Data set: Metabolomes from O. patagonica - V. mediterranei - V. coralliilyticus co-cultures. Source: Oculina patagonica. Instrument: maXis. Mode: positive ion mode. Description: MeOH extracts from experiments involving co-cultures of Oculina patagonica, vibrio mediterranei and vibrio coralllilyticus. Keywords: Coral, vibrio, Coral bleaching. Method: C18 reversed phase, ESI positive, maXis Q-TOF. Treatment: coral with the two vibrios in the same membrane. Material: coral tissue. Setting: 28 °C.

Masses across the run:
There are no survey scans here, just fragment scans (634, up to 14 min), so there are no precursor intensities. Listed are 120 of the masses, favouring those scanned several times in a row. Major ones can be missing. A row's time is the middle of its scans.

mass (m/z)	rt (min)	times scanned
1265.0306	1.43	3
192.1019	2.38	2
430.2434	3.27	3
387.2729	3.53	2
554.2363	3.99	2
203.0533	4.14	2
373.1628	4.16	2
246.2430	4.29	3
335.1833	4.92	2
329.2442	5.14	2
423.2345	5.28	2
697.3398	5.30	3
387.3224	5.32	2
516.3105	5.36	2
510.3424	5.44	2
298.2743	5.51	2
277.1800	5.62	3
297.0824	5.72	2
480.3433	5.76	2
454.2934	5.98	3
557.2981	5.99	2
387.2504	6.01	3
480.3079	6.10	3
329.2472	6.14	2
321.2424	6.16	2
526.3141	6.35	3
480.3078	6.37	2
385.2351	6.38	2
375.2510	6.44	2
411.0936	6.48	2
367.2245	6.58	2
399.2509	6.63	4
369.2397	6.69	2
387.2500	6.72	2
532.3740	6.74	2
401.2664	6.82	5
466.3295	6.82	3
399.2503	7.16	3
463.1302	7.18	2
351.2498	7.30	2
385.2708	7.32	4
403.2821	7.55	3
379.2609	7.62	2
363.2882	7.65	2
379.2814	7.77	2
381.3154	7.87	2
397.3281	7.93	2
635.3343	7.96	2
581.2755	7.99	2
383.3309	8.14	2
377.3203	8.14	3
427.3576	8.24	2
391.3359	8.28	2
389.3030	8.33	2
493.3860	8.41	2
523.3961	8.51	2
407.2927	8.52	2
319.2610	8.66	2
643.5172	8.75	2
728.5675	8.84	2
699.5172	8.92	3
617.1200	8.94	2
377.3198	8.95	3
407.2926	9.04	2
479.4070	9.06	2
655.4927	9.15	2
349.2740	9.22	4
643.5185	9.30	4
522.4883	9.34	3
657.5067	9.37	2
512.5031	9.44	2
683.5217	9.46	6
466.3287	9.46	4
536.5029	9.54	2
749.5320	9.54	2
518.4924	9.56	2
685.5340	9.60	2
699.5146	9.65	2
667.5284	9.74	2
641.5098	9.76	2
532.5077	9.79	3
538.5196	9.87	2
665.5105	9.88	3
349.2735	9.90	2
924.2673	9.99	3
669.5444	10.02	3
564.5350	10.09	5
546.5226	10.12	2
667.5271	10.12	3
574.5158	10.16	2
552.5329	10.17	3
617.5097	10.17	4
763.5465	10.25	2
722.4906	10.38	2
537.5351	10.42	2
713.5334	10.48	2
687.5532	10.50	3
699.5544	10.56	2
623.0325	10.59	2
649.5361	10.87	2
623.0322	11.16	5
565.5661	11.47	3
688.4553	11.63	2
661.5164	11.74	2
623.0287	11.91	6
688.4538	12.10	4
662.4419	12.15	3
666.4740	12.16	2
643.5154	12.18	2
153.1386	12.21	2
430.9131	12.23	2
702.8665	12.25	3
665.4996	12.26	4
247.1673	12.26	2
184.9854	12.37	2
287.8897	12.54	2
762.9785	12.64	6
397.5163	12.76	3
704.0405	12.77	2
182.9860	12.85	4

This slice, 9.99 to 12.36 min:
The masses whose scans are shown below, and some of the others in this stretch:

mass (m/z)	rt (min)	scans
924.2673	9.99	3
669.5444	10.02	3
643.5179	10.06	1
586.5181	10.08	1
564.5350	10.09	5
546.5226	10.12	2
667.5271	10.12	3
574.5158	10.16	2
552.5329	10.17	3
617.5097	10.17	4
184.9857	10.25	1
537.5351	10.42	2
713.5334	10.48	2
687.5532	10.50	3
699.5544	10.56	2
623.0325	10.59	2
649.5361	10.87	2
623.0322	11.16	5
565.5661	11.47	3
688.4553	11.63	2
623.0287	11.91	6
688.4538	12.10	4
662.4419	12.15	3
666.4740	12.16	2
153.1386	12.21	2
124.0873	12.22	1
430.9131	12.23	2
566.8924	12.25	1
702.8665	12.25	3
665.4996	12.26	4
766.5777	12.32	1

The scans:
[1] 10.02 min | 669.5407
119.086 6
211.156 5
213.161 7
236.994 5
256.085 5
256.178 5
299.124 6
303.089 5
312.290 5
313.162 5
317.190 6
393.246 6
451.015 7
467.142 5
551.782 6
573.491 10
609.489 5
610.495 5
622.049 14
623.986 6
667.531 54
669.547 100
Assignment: Fragments with one fitting formula: 119.086 C9H11+. Ranked ion formulas (unconfirmed): C38H73N2O7+ 0.09. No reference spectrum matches.

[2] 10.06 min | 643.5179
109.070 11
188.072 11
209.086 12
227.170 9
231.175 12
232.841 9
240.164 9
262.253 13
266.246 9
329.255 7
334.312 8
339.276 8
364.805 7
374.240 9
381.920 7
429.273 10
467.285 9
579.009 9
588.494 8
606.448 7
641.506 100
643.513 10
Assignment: Ion formula probably C36H72N2O5P+. This spectrum alone may not be enough to confirm it.

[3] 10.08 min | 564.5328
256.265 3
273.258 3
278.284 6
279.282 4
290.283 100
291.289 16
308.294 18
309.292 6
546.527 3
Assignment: Probably Cer 36:2;O2, C36H69NO3, as [M+H]+. (p = 0.75).
Assigned peaks: 308.294: C20H38NO+ | 290.283: C20H36N+ | 278.284: C19H36N+

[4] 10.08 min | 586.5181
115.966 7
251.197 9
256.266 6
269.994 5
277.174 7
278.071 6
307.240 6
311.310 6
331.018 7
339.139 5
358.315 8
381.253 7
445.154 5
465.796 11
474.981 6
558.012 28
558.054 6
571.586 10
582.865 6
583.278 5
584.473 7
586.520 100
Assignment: Appears at about the same time as scan 3, and together they fit one molecule, C36H69NO3, as [M+H]+ there and [M+Na]+ here. The ion is then C36H69NNaO3+.

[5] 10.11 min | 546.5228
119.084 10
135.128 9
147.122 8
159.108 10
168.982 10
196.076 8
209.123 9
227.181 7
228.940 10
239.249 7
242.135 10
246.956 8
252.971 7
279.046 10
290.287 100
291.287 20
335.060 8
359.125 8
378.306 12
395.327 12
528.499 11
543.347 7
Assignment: Comes out with scan 3, and the two masses fit one molecule, C36H69NO3, as [M+H]+ there and [M+H-H2O]+ here. That would make the ion C36H68NO2+.

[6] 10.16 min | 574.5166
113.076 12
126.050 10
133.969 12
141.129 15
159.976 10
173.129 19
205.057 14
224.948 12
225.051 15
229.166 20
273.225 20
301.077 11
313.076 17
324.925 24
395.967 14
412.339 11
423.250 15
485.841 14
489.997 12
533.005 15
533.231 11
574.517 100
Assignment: The ion is C35H69NNaO3+. Another ion of the same compound would help confirm this. Much of the strong signal is not assigned to this ion.

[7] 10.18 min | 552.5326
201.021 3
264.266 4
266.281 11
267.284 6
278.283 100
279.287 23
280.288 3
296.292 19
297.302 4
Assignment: Ranked ion formulas (unconfirmed): C35H70NO3+ 0.23. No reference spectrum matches.

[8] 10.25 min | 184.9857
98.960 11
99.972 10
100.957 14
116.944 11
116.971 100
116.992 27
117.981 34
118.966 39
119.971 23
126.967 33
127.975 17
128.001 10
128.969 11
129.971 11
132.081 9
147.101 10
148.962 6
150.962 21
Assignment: Reads as inorganic or metal-containing ion. (p = 0.80)

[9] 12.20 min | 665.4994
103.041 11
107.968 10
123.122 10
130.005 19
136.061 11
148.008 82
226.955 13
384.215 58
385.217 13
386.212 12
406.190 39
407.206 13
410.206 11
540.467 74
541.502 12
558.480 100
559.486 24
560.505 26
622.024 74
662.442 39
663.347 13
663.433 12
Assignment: Likely formula C36H71N2O5P ([M+Na]+, ion C36H71N2NaO5P+). (p = 0.86). Class: Sphingolipids. Another ion of the same compound would help confirm this.
Assigned peaks: 410.206: C19H34NNaO5P+ | 386.212: C19H33NO5P+

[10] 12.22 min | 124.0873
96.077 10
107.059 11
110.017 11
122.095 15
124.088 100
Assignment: Ion formula probably C6H10N3+.

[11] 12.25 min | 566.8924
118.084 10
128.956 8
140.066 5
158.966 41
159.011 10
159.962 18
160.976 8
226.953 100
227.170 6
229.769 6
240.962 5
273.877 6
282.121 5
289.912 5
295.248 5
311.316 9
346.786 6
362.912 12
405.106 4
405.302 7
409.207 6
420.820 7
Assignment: Reads as salt cluster ion. This scan alone may not settle the call. (p = 0.65)

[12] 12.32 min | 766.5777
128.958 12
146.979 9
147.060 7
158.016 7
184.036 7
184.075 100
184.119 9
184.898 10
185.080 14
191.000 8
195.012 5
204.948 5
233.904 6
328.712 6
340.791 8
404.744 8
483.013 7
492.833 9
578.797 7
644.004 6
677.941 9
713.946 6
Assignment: Ion formula probably C44H81NO7P+. (p = 0.86).
Assigned peaks: 184.036: C4H11NO5P+

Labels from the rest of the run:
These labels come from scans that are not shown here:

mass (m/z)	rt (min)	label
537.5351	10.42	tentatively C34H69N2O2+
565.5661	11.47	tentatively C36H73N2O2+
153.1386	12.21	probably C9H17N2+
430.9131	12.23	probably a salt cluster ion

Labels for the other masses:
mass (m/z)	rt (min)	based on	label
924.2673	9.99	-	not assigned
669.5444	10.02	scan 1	not assigned
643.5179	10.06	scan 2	tentatively C36H72N2O5P+
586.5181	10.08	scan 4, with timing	probably [M+Na]+ of the molecule that gives 564.5350 (likely Cer 36:2;O2)
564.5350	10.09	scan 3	likely Cer 36:2;O2, C36H69NO3 [M+H]+
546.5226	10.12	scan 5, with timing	probably [M+H-H2O]+ of the molecule that gives 564.5350 (likely Cer 36:2;O2)
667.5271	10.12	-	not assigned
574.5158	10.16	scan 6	probably C35H69NNaO3+ (the spectrum may be mixed)
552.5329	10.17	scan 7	not assigned
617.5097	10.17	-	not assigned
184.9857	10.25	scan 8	probably an inorganic or metal-containing ion
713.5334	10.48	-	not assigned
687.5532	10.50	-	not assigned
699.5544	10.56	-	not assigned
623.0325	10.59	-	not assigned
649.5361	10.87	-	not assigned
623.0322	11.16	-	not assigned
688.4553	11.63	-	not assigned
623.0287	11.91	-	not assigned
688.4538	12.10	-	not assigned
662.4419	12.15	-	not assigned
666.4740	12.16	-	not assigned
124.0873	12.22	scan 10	tentatively C6H10N3+
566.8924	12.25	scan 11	probably a salt cluster ion
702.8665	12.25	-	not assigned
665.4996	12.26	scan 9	probably C36H71N2O5P [M+Na]+
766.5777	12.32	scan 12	tentatively C44H81NO7P+

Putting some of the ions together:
- At 10.09 min, 3 masses probably come from one molecule, likely Cer 36:2;O2 (C36H69NO3): 564.5350 [M+H]+, 586.5181 [M+Na]+ and 546.5226 [M+H-H2O]+.